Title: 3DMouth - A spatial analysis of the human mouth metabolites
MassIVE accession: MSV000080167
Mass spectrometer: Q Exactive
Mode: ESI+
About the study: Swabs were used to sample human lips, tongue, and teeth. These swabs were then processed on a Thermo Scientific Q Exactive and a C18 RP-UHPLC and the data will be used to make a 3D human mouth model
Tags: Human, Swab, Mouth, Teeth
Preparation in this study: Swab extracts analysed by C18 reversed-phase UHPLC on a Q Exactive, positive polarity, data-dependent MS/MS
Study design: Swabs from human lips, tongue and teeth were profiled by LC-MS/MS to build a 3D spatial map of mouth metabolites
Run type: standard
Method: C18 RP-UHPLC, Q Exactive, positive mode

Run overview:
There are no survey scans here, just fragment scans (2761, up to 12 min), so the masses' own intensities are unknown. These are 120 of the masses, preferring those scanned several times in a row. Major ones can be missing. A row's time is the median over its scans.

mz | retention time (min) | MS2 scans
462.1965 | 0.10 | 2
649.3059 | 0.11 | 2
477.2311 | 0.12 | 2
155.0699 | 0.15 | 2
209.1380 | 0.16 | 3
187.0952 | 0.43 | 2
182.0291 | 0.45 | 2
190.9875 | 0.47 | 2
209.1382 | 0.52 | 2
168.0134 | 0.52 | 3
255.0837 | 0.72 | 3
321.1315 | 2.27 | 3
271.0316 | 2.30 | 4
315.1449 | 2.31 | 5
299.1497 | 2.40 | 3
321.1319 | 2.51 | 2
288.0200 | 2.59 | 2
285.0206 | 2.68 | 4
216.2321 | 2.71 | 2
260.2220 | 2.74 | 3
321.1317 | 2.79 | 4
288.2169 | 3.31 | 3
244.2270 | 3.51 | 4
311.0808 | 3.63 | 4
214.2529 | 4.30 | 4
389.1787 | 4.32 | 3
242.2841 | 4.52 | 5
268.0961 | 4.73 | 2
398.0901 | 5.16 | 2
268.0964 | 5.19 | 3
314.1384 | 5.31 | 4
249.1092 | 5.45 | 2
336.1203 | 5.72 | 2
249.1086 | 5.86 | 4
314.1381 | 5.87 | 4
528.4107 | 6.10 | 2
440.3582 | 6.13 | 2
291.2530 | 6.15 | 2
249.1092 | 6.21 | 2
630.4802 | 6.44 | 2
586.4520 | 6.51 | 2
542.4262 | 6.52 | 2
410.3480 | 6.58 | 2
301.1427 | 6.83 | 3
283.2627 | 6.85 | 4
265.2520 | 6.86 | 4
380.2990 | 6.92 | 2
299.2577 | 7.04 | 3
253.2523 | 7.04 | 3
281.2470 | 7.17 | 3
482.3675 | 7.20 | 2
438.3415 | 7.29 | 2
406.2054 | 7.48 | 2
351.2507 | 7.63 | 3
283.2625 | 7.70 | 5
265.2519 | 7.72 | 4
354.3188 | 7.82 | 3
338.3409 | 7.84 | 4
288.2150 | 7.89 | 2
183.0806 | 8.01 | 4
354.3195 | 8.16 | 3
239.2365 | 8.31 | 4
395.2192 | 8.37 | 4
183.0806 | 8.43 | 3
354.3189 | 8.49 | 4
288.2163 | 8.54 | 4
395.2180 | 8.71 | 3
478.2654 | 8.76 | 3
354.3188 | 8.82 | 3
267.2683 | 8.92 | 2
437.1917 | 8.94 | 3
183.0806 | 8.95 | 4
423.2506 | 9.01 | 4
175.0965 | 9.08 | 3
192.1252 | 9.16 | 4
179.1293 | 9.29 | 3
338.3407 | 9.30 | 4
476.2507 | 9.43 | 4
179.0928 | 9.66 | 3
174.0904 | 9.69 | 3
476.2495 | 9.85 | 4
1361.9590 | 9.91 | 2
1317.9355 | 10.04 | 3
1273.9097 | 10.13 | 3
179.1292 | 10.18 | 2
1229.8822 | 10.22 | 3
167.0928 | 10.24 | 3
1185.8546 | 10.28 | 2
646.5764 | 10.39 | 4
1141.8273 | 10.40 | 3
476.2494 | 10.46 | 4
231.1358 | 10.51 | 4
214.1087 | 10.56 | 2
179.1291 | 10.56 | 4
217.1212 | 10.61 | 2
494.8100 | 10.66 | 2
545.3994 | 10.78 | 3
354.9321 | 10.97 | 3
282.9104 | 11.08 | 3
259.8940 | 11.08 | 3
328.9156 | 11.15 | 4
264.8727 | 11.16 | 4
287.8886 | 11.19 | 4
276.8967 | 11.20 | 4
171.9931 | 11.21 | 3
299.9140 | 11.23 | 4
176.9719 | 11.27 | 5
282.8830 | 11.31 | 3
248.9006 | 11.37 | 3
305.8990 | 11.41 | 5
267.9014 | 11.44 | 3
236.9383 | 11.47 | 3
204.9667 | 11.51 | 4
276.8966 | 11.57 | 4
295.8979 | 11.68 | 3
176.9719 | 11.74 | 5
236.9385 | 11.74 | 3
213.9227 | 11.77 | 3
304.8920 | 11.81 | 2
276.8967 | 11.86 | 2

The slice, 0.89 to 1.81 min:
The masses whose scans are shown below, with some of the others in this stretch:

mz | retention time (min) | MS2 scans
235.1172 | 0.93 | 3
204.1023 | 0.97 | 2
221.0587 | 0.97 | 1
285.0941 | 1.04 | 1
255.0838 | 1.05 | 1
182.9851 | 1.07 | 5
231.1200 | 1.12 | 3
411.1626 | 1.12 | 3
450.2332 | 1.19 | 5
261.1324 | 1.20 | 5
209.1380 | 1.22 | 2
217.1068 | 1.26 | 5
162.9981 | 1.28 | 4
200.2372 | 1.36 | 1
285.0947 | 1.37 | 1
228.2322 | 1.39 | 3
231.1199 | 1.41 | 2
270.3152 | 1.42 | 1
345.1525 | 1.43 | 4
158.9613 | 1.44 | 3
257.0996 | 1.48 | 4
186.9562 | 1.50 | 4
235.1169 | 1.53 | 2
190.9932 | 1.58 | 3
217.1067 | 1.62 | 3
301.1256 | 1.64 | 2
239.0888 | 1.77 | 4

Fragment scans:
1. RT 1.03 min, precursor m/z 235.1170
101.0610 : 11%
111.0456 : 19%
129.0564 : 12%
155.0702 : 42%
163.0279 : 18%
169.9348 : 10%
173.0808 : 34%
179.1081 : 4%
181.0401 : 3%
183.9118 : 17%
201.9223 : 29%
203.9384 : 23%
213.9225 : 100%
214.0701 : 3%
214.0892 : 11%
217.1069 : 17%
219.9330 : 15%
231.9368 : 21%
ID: Likely formula C10H18O6 ([M+H]+, ion C10H19O6+). Some main peaks are unassigned, so the spectrum may be mixed.

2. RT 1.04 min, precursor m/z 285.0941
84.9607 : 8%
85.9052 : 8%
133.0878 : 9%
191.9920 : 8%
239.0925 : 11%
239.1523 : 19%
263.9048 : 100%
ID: Ion formula probably C11H18NaO7+. Another ion of the same compound would help confirm this.

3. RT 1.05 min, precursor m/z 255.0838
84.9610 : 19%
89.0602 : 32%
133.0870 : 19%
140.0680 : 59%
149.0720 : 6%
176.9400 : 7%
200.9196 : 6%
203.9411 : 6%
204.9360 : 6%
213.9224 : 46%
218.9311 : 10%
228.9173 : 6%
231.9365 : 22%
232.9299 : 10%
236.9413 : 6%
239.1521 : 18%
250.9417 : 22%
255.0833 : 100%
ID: Fragments with one fitting formula: 89.0602 C4H9O2+. Often a marker: 89.0602 (polyethylene glycol unit); isomers are possible.

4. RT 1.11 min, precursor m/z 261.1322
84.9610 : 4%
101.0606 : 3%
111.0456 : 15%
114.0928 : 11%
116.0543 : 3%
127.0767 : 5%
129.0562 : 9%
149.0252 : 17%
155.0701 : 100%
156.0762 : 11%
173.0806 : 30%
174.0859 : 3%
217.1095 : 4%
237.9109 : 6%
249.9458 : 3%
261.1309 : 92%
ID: Likely magnesium adduct ion: MgC12H19N3O2+. (p = 0.65)

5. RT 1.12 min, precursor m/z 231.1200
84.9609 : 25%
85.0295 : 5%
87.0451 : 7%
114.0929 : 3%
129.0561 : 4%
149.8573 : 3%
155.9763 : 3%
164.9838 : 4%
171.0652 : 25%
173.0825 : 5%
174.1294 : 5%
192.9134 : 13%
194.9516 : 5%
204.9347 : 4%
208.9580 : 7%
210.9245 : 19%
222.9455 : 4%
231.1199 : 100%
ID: Ion formula probably C9H20NaO5+. A better scan would help confirm this.

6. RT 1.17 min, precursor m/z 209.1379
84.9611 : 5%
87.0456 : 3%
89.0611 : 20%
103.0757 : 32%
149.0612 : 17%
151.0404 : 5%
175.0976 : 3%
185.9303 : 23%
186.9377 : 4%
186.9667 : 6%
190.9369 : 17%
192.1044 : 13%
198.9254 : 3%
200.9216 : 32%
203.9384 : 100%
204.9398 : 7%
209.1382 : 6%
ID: Ion formula C9H21O5+; adduct and structure open. Some main peaks are unassigned, so the spectrum may be mixed.

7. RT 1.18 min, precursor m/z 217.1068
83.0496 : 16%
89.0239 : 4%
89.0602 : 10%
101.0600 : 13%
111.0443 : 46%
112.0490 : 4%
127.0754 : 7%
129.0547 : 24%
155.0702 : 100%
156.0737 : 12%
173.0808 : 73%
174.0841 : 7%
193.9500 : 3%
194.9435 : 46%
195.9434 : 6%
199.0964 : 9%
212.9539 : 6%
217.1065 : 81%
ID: Ion formula probably C10H17O5+. (p = 0.86).
Assigned peaks: 217.1065: C10H17O5+ precursor; 199.0964: C10H15O4+; 173.0808: C8H13O4+; 155.0702: C8H11O3+; 129.0547: C6H9O3+; 127.0754: C7H11O2+; 111.0443: C6H7O2+; 101.0600: C5H9O2+; 89.0602: C4H9O2+; 89.0239: C3H5O3+; 83.0496: C5H7O+

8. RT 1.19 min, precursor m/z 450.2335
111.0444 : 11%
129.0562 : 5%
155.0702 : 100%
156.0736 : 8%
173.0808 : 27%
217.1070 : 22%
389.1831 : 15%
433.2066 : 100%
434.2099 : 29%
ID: [M+NH4]+ of C20H32O10, probably 1,4,7,14,17,20-hexaoxacyclohexacosane-8,13,21,26-tetrone, O=C1CCCCC(=O)OCCOCCOC(=O)CCCCC(=O)OCCOCCO1. (p = 0.74). Class: Carboxylic acids and derivatives.
Candidates for C20H32O10 [M+NH4]+, with the chance of each: 1,4,7,14,17,20-hexaoxacyclohexacosane-8,13,21,26-tetrone, O=C1CCCCC(=O)OCCOCCOC(=O)CCCCC(=O)OCCOCCO1, p=74%; not listed, p=26%
Assigned peaks: 433.2066: C20H33O10+; 389.1831: C18H29O9+; 217.1070: C10H17O5+; 173.0808: C8H13O4+; 155.0702: C8H11O3+; 129.0562: C6H9O3+; 111.0444: C6H7O2+

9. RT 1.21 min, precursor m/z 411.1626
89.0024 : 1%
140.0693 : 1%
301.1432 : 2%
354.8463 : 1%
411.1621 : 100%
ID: [M+Na]+ of C18H28O9; best candidate, uncertain: 1,4,7,14,17-pentaoxacyclotricosane-8,13,18,23-tetrone, O=C1CCCCC(=O)OCCOC(=O)CCCCC(=O)OCCOCCO1. (p = 0.59). Class: Carboxylic acids and derivatives. Another ion of the same compound would help confirm this.
Assigned peaks: 411.1621: C18H28NaO9+ precursor; 301.1432: C16H22NaO4+

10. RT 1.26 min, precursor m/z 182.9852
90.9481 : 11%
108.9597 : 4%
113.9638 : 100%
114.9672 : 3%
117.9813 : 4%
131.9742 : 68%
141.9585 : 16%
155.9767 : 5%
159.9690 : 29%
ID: Reads as inorganic or metal-containing ion. (p = 0.80)

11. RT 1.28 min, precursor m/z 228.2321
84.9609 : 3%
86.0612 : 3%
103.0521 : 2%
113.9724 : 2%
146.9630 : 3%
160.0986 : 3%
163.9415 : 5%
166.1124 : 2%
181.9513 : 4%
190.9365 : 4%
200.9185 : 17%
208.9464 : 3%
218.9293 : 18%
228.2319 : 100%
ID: Reads as inorganic or metal-containing ion. (p = 0.80)

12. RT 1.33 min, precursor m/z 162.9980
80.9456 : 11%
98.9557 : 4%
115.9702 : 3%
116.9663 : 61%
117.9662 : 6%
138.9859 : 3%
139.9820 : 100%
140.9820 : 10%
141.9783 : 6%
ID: Reads as inorganic or metal-containing ion. (p = 0.80)

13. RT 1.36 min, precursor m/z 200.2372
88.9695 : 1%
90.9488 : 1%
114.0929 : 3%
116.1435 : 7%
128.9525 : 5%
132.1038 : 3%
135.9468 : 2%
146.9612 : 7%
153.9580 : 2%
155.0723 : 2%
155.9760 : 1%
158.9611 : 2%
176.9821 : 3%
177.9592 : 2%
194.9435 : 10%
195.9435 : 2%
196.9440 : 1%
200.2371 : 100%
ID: Ion formula probably C13H30N+. A better scan would help confirm this.

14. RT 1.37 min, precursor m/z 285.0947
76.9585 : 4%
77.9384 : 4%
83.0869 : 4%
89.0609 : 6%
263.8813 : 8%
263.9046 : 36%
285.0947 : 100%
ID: Ion formula probably C11H18NaO7+. Another ion of the same compound would help confirm this.

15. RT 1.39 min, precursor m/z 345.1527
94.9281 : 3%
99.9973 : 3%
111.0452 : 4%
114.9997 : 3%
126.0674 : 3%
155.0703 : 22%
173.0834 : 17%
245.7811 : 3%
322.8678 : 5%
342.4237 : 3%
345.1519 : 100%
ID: Ion formula probably C14H26NaO8+. Another ion of the same compound would help confirm this.

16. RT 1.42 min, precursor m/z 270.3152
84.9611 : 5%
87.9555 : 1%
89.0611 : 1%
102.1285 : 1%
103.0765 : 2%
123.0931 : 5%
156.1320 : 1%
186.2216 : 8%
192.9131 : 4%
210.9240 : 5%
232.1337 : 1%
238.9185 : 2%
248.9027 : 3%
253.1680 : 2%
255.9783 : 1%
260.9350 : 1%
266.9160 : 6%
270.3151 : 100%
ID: Ion formula probably C18H40N+. A better scan would help confirm this.

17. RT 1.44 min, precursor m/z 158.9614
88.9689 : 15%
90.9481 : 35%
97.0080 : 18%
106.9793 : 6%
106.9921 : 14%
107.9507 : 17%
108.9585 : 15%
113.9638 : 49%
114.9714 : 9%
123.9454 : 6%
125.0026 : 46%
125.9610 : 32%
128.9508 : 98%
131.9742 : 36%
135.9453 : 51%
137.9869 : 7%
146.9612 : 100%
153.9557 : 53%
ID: Reads as salt cluster ion. (p = 0.80)

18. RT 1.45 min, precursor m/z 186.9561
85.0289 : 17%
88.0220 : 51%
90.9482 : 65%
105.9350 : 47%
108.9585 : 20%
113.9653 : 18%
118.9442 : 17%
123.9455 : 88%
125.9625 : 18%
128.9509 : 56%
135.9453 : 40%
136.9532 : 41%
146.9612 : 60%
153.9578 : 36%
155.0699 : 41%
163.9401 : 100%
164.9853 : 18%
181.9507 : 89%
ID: Reads as inorganic or metal-containing ion. (p = 0.80)

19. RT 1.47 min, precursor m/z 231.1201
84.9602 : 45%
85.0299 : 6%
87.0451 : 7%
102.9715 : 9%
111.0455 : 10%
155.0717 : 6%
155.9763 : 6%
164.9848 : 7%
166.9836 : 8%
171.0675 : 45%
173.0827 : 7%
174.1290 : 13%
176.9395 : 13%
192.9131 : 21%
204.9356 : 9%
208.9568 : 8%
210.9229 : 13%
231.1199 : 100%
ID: Ion formula probably C9H20NaO5+. A better scan would help confirm this. Some main peaks are unassigned, so the spectrum may be mixed.

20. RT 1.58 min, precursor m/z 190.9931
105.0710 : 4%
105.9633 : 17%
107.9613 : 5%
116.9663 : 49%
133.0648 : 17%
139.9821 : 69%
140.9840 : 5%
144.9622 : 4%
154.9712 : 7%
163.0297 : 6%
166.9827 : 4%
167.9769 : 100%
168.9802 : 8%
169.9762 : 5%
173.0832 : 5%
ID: Reads as inorganic or metal-containing ion. (p = 0.80)

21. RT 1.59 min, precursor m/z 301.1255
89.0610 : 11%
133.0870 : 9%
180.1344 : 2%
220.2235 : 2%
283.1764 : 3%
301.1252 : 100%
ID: Ion formula probably C13H18N4NaO3+. Another ion of the same compound would help confirm this. (p = 0.77)

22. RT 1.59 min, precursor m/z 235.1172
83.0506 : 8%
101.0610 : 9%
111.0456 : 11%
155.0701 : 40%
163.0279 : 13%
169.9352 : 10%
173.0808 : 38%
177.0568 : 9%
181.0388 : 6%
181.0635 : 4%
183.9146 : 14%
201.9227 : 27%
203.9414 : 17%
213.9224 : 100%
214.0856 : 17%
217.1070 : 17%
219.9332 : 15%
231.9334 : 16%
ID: Likely formula C10H18O6 ([M+H]+, ion C10H19O6+). Some main peaks are unassigned, so the spectrum may be mixed.

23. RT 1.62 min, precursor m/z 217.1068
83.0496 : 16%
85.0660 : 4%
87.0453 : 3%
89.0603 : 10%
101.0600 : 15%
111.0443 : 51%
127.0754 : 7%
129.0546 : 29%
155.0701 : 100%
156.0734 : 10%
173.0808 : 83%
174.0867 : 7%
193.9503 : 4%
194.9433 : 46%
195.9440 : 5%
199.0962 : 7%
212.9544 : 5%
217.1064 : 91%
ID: Ion formula probably C10H17O5+. (p = 0.86).
Assigned peaks: 217.1064: C10H17O5+ precursor; 199.0962: C10H15O4+; 173.0808: C8H13O4+; 155.0701: C8H11O3+; 129.0546: C6H9O3+; 127.0754: C7H11O2+; 111.0443: C6H7O2+; 101.0600: C5H9O2+; 89.0603: C4H9O2+; 85.0660: C5H9O+; 83.0496: C5H7O+

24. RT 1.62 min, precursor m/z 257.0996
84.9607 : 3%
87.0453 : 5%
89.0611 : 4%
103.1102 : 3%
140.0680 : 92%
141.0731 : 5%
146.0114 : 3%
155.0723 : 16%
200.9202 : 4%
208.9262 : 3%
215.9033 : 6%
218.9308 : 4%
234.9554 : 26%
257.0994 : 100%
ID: Ion formula C10H18NaO6+; adduct and structure open. Another ion of the same compound would help confirm this.

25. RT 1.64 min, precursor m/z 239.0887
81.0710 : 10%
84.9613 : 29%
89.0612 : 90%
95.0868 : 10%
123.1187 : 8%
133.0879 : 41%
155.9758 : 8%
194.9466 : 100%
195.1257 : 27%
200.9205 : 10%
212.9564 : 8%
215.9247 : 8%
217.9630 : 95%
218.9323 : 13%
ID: Fragments with one fitting formula: 123.1187 C9H15+, 95.0868 C7H11+, 89.0612 C4H9O2+, 81.0710 C6H9+. Often a marker: 89.0612 (polyethylene glycol unit); isomers are possible.

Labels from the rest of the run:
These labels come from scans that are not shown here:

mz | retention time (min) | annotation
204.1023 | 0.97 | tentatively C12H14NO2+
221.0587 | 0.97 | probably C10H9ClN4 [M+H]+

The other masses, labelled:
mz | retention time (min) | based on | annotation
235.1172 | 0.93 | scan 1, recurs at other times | probably C10H18O6 [M+H]+ (the spectrum may be mixed) (perhaps background, or a peak's tail)
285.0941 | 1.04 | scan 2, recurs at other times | tentatively C11H18NaO7+ (perhaps background, or a peak's tail)
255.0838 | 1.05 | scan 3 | unknown
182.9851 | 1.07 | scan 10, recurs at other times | probably an inorganic or metal-containing ion (perhaps background, or a peak's tail)
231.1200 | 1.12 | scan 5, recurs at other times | tentatively C9H20NaO5+ (perhaps background, or a peak's tail)
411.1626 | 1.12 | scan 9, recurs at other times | tentatively 1,4,7,14,17-pentaoxacyclotricosane-8,13,18,23-tetrone, C18H28O9 [M+Na]+, usually a lab contaminant (perhaps background, or a peak's tail)
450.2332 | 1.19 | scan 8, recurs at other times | likely 1,4,7,14,17,20-hexaoxacyclohexacosane-8,13,21,26-tetrone, C20H32O10 [M+NH4]+, usually a lab contaminant (perhaps background, or a peak's tail)
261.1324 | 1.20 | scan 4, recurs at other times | probably a magnesium adduct ion (perhaps background, or a peak's tail)
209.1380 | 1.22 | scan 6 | probably C9H21O5+ (the spectrum may be mixed)
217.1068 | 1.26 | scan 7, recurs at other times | tentatively C10H17O5+ (perhaps background, or a peak's tail)
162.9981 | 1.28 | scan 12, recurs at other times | probably an inorganic or metal-containing ion (perhaps background, or a peak's tail)
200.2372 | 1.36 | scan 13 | tentatively C13H30N+
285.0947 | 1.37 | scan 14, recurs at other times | tentatively C11H18NaO7+ (perhaps background, or a peak's tail)
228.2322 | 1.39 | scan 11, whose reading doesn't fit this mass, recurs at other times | unknown (perhaps background, or a peak's tail)
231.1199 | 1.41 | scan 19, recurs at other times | tentatively C9H20NaO5+ (the spectrum may be mixed) (perhaps background, or a peak's tail)
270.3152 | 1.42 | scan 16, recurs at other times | tentatively C18H40N+ (perhaps background, or a peak's tail)
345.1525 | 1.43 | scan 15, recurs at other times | tentatively C14H26NaO8+ (perhaps background, or a peak's tail)
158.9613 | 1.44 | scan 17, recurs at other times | probably a salt cluster ion (perhaps background, or a peak's tail)
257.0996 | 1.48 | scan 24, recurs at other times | probably C10H18NaO6+ (perhaps background, or a peak's tail)
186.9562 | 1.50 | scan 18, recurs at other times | probably an inorganic or metal-containing ion (perhaps background, or a peak's tail)
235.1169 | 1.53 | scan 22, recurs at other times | probably C10H18O6 [M+H]+ (the spectrum may be mixed) (perhaps background, or a peak's tail)
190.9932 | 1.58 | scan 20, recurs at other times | probably an inorganic or metal-containing ion (perhaps background, or a peak's tail)
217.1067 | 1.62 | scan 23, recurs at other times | tentatively C10H17O5+ (perhaps background, or a peak's tail)
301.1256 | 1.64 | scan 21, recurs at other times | tentatively C13H18N4NaO3+ (perhaps background, or a peak's tail)
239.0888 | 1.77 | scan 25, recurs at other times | unknown (perhaps background, or a peak's tail)